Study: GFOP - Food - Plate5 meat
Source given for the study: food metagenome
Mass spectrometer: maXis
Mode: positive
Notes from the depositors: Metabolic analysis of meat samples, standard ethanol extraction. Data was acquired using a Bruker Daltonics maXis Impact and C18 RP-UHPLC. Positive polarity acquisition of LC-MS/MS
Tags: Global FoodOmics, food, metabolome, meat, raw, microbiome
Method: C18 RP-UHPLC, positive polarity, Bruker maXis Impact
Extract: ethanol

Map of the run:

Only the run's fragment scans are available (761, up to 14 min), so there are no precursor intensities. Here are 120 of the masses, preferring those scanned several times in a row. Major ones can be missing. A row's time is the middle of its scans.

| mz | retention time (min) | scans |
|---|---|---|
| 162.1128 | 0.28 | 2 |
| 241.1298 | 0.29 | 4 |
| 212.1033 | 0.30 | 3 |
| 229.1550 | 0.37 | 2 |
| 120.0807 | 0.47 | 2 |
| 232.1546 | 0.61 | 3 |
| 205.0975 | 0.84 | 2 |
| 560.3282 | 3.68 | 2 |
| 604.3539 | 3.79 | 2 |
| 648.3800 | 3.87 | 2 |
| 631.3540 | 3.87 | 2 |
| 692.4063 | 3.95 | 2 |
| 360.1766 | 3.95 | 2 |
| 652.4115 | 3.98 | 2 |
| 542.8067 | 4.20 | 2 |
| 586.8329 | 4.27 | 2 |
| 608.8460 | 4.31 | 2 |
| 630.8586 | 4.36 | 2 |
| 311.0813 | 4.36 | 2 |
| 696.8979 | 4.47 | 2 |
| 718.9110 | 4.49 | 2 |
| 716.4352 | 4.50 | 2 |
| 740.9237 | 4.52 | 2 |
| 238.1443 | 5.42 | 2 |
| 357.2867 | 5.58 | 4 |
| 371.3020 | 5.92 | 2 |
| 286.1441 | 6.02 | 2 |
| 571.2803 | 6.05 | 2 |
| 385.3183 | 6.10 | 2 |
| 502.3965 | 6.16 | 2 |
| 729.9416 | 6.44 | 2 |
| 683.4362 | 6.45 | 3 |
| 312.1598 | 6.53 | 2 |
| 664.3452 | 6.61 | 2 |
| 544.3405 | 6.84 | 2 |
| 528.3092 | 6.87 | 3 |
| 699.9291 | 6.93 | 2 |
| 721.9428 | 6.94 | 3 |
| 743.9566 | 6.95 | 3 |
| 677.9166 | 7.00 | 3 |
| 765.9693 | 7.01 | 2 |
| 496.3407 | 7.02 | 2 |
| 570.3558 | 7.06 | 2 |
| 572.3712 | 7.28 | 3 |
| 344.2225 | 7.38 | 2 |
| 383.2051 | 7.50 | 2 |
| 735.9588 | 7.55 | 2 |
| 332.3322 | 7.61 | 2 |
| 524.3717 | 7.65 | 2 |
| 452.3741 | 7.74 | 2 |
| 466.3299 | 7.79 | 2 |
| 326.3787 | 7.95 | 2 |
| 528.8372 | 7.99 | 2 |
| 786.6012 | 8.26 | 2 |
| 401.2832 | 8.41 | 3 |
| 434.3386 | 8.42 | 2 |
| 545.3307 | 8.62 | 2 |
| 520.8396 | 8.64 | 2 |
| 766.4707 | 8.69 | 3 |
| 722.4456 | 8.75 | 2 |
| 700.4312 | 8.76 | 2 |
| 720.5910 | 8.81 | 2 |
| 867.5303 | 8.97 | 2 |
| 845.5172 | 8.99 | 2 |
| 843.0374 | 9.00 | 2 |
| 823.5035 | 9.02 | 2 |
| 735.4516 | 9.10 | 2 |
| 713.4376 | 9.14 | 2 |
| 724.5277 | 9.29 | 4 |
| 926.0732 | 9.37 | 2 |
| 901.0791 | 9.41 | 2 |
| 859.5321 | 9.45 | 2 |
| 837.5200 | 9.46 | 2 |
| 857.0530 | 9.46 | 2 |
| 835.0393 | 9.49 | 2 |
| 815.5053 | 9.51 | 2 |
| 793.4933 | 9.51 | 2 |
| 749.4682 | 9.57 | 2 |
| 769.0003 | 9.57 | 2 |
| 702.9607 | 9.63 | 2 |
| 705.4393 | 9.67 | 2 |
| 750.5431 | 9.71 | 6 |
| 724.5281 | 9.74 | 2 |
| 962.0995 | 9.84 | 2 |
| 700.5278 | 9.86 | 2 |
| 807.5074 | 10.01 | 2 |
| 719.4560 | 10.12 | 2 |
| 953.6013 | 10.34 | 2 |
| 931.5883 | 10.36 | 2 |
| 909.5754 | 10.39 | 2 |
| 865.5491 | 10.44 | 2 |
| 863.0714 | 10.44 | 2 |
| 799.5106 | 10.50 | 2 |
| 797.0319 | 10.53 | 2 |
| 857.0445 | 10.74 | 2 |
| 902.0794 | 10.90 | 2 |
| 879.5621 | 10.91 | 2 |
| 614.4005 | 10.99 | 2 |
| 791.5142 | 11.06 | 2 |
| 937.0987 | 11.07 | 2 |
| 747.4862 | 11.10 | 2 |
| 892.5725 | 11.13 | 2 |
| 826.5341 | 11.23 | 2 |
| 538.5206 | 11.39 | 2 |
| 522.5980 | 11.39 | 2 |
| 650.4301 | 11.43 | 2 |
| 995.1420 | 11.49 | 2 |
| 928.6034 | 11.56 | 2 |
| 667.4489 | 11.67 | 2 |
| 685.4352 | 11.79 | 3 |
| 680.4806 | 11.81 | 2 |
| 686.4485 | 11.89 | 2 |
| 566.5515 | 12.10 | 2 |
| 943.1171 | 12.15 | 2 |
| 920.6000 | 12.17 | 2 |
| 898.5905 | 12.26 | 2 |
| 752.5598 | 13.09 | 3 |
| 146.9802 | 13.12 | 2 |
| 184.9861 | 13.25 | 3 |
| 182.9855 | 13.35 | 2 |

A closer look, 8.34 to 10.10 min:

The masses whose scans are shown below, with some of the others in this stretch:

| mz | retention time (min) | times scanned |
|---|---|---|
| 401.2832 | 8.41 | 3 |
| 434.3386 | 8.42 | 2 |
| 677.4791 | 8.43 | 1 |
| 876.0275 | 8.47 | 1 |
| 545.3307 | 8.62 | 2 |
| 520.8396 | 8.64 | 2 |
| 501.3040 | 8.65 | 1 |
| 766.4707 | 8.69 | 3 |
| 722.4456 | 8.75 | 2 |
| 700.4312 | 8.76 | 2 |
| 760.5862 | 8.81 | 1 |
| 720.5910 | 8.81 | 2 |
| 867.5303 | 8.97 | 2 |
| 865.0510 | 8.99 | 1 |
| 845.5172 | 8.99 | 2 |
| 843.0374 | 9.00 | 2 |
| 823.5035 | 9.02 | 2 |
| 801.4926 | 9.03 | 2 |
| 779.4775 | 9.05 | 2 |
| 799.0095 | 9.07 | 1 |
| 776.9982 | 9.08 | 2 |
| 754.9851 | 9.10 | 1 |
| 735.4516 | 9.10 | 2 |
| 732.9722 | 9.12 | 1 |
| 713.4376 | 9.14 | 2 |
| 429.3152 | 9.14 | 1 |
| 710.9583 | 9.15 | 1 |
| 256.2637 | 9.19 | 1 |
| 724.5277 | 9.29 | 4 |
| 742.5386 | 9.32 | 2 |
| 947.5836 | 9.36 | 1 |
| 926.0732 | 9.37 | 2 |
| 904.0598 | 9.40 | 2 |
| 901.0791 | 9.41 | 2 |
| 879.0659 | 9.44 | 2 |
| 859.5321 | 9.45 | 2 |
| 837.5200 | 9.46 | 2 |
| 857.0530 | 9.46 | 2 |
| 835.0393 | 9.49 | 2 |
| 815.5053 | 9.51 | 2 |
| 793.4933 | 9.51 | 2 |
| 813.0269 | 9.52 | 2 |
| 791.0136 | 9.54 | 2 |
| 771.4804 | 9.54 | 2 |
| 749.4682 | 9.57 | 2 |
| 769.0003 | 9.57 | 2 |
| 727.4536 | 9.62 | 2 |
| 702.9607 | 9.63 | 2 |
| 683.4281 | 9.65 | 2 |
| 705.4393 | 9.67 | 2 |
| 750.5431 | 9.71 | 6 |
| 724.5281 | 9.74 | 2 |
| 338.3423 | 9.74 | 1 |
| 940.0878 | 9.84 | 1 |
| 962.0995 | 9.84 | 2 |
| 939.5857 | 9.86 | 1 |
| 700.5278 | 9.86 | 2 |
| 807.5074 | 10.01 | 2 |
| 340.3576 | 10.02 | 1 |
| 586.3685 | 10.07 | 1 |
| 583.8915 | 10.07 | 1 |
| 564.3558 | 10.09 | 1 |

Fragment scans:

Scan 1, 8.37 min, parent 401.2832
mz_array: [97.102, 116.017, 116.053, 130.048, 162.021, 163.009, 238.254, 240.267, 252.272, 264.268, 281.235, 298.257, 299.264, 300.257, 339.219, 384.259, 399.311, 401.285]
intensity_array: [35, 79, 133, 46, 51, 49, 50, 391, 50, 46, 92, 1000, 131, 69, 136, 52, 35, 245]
Ion C21H41N2O3S+, likely [M+H]+ of C21H40N2O3S; structure open.
Assigned peaks:
- 116.017: C4H6NOS+
- 116.053: C5H10NS+
- 238.254: C16H32N+
- 264.268: C18H34N+
- 298.257: C18H36NS+
- 401.285: precursor
Ranked candidates for C21H40N2O3S [M+H]+:
- CCCCCCCCCCCCCCCC1NC(C(=O)NCC(=O)O)CS1 (in silico) (0.18)
- none of these (0.82)

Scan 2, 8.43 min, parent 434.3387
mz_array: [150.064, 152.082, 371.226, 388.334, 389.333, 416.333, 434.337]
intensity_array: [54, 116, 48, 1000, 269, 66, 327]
Ion C25H44N3O3+, likely [M+H]+ of C25H43N3O3; structure open.
Assigned peaks:
- 152.082: C7H10N3O+
- 388.334: C24H42N3O+
- 434.337: precursor

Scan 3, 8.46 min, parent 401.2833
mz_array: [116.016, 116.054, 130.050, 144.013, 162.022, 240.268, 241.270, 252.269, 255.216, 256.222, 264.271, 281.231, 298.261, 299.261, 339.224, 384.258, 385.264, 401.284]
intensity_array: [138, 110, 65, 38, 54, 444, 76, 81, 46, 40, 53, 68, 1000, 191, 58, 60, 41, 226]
Ion C21H41N2O3S+, likely [M+H]+ of C21H40N2O3S; structure open.
Assigned peaks:
- 116.016: C4H6NOS+
- 130.050: C5H8NO3+
- 162.022: C5H8NO3S+
- 240.268: C16H34N+
- 252.269: C17H34N+
- 281.231: C18H33S+
- 299.261: C21H33N+•
- 384.258: C21H38NO3S+
- 401.284: precursor
Ranked candidates for C21H40N2O3S [M+H]+:
- CCCCCCCCCCCCCCCC1NC(C(=O)NCC(=O)O)CS1 (in silico) (0.18)
- none of these (0.82)

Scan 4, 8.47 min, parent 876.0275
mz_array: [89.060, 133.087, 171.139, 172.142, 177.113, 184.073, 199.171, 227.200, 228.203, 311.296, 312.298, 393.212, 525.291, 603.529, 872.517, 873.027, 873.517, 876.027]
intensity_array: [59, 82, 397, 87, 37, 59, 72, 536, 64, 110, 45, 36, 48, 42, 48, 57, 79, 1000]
Low-mass fragments fit 171.139 C10H19O2+, 89.060 C4H9O2+.

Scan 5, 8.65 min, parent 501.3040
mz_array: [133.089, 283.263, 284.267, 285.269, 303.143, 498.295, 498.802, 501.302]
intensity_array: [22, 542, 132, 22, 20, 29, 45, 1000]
Formula candidates: C24H46NaO9+, score 0.09.

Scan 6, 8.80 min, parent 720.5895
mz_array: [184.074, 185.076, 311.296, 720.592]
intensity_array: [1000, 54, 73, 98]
Level 3: PC O-32:0 | C40H82NO7P | [M+H]+.
Assigned peaks:
- 184.074: C5H15NO4P+
- 720.592: precursor

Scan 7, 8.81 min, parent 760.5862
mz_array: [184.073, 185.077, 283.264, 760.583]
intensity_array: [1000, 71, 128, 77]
PC 34:1, C42H82NO8P, [M+H]+; phosphatidylcholine by its class-specific fragments.
Assigned peaks:
- 184.073: C5H15NO4P+
- 283.264: C18H35O2+
- 760.583: precursor

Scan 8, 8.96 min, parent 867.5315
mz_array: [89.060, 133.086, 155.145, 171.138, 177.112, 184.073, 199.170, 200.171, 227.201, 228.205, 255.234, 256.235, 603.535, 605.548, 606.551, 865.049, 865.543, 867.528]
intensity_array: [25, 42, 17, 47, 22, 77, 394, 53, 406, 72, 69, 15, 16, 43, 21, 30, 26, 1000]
Low-mass fragments fit 171.138 C10H19O2+, 89.060 C4H9O2+.

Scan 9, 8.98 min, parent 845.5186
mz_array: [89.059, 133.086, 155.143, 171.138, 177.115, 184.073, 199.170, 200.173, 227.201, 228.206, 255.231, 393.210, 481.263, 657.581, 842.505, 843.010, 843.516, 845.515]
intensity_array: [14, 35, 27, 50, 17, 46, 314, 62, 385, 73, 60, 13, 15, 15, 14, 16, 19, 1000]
Low-mass fragments fit 171.138 C10H19O2+, 155.143 C10H19O+.

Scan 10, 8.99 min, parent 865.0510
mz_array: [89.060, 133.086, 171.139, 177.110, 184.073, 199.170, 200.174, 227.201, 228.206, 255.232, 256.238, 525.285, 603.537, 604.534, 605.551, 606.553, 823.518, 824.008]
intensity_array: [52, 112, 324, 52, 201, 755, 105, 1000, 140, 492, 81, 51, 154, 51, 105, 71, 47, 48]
Low-mass fragments fit 171.139 C10H19O2+, 89.060 C4H9O2+.

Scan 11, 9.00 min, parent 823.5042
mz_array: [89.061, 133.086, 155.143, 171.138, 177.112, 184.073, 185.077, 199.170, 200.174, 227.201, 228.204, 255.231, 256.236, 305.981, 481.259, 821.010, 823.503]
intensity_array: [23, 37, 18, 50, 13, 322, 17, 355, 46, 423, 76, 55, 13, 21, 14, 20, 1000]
Low-mass fragments fit 171.138 C10H19O2+.

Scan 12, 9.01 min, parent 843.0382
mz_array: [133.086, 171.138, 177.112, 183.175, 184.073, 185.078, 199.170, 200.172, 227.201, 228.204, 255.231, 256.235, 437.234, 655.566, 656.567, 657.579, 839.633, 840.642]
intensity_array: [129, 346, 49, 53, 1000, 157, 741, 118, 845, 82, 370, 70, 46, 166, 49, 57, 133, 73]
Low-mass fragments fit 171.138 C10H19O2+.

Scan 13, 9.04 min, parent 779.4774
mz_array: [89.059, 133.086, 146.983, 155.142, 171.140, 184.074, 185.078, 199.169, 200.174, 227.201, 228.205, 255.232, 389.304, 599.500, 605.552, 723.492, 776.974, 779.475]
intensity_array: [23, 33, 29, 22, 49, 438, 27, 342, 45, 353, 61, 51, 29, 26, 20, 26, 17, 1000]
Low-mass fragments fit 89.059 C4H9O2+.

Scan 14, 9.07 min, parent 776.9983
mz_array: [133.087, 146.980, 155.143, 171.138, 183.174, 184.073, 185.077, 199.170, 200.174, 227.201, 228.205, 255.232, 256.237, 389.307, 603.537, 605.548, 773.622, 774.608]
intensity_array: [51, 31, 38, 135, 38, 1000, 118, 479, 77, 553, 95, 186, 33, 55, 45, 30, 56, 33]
Low-mass fragments fit 171.138 C10H19O2+.

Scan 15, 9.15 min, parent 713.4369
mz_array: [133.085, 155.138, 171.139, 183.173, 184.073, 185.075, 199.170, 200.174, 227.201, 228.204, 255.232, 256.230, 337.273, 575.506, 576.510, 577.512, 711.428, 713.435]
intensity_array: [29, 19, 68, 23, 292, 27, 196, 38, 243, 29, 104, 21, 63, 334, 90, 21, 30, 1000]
Low-mass fragments fit 171.139 C10H19O2+.

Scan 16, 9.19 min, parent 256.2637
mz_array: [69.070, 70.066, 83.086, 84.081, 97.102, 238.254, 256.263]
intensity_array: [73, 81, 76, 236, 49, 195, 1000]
Ion C16H34NO+, likely [M+H]+ of C16H33NO; structure open.
Assigned peaks:
- 69.070: C5H9+
- 70.066: C4H8N+
- 83.086: C6H11+
- 84.081: C5H10N+
- 238.254: C16H32N+
- 256.263: precursor

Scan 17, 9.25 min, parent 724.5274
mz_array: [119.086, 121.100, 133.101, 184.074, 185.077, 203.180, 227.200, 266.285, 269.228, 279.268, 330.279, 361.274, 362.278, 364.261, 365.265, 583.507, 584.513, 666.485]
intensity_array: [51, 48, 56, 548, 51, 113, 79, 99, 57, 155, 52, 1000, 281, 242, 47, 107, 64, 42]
The ion is C41H75NO7P+.
Assigned peaks:
- 119.086: C9H11+
- 121.100: C9H13+
- 184.074: C5H15NO4P+
- 203.180: C15H23+
- 227.200: C14H27O2+
- 266.285: C18H36N+
- 269.228: C20H29+
- 279.268: C19H35O+
- 330.279: C22H36NO+
- 361.274: C23H37O3+
- 364.261: C18H39NO4P+
- 583.507: C39H67O3+
- 666.485: C38H69NO6P+

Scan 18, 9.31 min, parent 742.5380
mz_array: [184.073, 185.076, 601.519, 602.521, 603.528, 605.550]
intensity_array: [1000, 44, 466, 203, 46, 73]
The ion is C41H77NO8P+.
Assigned peaks:
- 184.073: C5H15NO4P+
- 601.519: C39H69O4+
- 605.550: C39H73O4+

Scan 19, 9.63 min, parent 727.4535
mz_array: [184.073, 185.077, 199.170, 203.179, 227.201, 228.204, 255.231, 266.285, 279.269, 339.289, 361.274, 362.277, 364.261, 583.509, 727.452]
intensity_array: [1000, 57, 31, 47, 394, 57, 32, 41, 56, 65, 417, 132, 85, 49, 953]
Formula candidates: C41H63N2O9+, score 0.16.

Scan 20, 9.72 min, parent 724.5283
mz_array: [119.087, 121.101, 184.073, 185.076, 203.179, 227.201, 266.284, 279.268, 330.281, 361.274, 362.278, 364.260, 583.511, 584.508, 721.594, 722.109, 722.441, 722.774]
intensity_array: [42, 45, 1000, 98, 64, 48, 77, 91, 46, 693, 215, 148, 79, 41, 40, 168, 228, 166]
The ion is C41H75NO7P+. Class: Glycerophospholipids.
Assigned peaks:
- 119.087: C9H11+
- 121.101: C9H13+
- 184.073: C5H15NO4P+
- 203.179: C15H23+
- 227.201: C14H27O2+
- 266.284: C18H36N+
- 279.268: C19H35O+
- 330.281: C22H36NO+
- 361.274: C23H37O3+
- 364.260: C18H39NO4P+
- 583.511: C39H67O3+

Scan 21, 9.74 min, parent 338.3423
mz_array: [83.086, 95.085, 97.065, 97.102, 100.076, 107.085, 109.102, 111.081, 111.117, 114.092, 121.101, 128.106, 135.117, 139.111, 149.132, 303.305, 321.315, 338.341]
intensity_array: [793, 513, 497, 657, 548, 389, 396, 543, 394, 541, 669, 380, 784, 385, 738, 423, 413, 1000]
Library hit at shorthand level: FA 22:1 amide | C22H43NO | [M+H]+.
Assigned peaks:
- 83.086: C6H11+
- 95.085: C7H11+
- 97.065: C6H9O+
- 97.102: C7H13+
- 100.076: C5H10NO+
- 107.085: C8H11+
- 109.102: C8H13+
- 111.081: C7H11O+
- 111.117: C8H15+
- 114.092: C6H12NO+
- 121.101: C9H13+
- 135.117: C10H15+
- 149.132: C11H17+
- 303.305: C22H39+
- 321.315: C22H41O+
- 338.341: precursor

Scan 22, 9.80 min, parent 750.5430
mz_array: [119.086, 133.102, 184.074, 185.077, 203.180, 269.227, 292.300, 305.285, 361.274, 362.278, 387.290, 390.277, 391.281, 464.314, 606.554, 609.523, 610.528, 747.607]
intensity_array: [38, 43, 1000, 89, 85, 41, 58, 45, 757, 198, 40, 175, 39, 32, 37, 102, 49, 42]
The ion is C43H77NO7P+. Class: Glycerophospholipids.
Assigned peaks:
- 184.074: C5H15NO4P+
- 203.180: C15H23+
- 269.227: C20H29+
- 292.300: C20H38N+
- 305.285: C21H37O+
- 361.274: C23H37O3+
- 390.277: C20H41NO4P+

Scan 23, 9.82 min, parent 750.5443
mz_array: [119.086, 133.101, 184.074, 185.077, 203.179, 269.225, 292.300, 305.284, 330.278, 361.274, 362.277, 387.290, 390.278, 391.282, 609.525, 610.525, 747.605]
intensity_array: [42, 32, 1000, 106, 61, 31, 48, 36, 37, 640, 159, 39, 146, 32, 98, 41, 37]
The ion is C43H77NO7P+.
Assigned peaks:
- 119.086: C9H11+
- 184.074: C5H15NO4P+
- 203.179: C15H23+
- 292.300: C20H38N+
- 361.274: C23H37O3+
- 609.525: C41H69O3+

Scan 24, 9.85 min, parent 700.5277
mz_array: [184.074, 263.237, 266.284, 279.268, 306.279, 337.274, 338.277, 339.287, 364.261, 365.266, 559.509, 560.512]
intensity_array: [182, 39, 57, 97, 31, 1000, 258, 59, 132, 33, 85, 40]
The ion is C39H75NO7P+.
Assigned peaks:
- 184.074: C5H15NO4P+
- 266.284: C18H36N+
- 279.268: C19H35O+
- 337.274: C21H37O3+
- 364.261: C18H39NO4P+
- 559.509: C37H67O3+

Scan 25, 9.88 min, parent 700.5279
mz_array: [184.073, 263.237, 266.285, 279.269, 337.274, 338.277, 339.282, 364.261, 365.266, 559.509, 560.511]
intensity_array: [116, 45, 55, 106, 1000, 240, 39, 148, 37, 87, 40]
The ion is C39H75NO7P+.
Assigned peaks:
- 184.073: C5H15NO4P+
- 263.237: C18H31O+
- 266.285: C18H36N+
- 279.269: C19H35O+
- 337.274: C21H37O3+
- 364.261: C18H39NO4P+
- 559.509: C37H67O3+

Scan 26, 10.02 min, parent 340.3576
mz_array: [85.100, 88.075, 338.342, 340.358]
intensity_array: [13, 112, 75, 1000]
The ion is C22H46NO+.
Assigned peaks:
- 88.075: C4H10NO+
- 340.358: precursor

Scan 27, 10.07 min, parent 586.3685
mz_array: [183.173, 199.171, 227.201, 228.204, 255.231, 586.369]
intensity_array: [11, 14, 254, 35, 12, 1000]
Formula candidates: C33H52N3O4S+, score 0.16.

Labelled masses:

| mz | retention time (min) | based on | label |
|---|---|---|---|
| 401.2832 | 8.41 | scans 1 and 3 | probably C21H40N2O3S [M+H]+ |
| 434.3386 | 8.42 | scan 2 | probably C25H43N3O3 [M+H]+ |
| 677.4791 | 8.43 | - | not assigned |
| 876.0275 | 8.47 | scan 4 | not assigned |
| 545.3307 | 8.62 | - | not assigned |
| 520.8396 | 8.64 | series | probably a PEG-type polymer or detergent, in a series with steps of C2H4O |
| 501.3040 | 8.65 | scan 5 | not assigned |
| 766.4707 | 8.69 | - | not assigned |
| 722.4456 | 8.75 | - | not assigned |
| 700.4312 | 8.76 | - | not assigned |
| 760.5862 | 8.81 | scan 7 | PC 34:1, C42H82NO8P [M+H]+ |
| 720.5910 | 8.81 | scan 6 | PC O-32:0, C40H82NO7P [M+H]+ |
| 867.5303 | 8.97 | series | probably a PEG-type polymer or detergent, in a series with steps of C2H4O |
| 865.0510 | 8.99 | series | probably a PEG-type polymer or detergent, in a series with steps of C2H4O |
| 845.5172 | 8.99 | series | probably a PEG-type polymer or detergent, in a series with steps of C2H4O |
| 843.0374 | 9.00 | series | probably a PEG-type polymer or detergent, in a series with steps of C2H4O |
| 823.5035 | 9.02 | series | probably a PEG-type polymer or detergent, in a series with steps of C2H4O |
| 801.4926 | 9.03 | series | probably a PEG-type polymer or detergent, in a series with steps of C2H4O |
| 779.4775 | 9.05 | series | probably a PEG-type polymer or detergent, in a series with steps of C2H4O |
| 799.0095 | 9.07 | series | probably a PEG-type polymer or detergent, in a series with steps of C2H4O |
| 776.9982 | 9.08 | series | probably a PEG-type polymer or detergent, in a series with steps of C2H4O |
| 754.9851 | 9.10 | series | probably a PEG-type polymer or detergent, in a series with steps of C2H4O |
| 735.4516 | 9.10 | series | probably a PEG-type polymer or detergent, in a series with steps of C2H4O |
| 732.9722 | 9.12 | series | probably a PEG-type polymer or detergent, in a series with steps of C2H4O |
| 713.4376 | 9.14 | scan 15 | not assigned |
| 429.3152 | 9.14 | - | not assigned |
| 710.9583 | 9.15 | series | probably a PEG-type polymer or detergent, in a series with steps of C2H4O |
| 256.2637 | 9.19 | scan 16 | probably C16H33NO [M+H]+ |
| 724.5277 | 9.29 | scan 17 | C41H75NO7P+ |
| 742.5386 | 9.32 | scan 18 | C41H77NO8P+ |
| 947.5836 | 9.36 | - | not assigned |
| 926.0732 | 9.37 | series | probably a PEG-type polymer or detergent, in a series with steps of C2H4O |
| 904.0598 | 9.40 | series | probably a PEG-type polymer or detergent, in a series with steps of C2H4O |
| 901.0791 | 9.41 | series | probably a PEG-type polymer or detergent, in a series with steps of C2H4O |
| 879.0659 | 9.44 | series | probably a PEG-type polymer or detergent, in a series with steps of C2H4O |
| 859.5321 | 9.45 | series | probably a PEG-type polymer or detergent, in a series with steps of C2H4O |
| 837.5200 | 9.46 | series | probably a PEG-type polymer or detergent, in a series with steps of C2H4O |
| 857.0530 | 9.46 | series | probably a PEG-type polymer or detergent, in a series with steps of C2H4O |
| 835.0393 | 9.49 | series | probably a PEG-type polymer or detergent, in a series with steps of C2H4O |
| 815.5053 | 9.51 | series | probably a PEG-type polymer or detergent, in a series with steps of C2H4O |
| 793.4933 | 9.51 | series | probably a PEG-type polymer or detergent, in a series with steps of C2H4O |
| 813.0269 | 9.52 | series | probably a PEG-type polymer or detergent, in a series with steps of C2H4O |
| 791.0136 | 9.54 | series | probably a PEG-type polymer or detergent, in a series with steps of C2H4O |
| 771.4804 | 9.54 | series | probably a PEG-type polymer or detergent, in a series with steps of C2H4O |
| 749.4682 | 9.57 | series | probably a PEG-type polymer or detergent, in a series with steps of C2H4O |
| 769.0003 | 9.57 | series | probably a PEG-type polymer or detergent, in a series with steps of C2H4O |
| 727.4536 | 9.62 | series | probably a PEG-type polymer or detergent, in a series with steps of C2H4O |
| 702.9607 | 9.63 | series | probably a PEG-type polymer or detergent, in a series with steps of C2H4O |
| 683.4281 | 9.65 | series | probably a PEG-type polymer or detergent, in a series with steps of C2H4O |
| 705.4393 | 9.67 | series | probably a PEG-type polymer or detergent, in a series with steps of C2H4O |
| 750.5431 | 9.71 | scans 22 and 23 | C43H77NO7P+ |
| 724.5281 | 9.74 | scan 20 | C41H75NO7P+ |
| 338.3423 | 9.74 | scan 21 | putatively FA 22:1 amide, C22H43NO [M+H]+, usually a lab contaminant |
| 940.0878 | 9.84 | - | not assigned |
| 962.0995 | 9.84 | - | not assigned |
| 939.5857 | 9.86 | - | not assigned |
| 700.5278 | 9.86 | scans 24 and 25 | C39H75NO7P+ |
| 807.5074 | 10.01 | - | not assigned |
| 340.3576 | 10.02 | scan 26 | C22H46NO+ |
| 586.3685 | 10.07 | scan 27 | not assigned |
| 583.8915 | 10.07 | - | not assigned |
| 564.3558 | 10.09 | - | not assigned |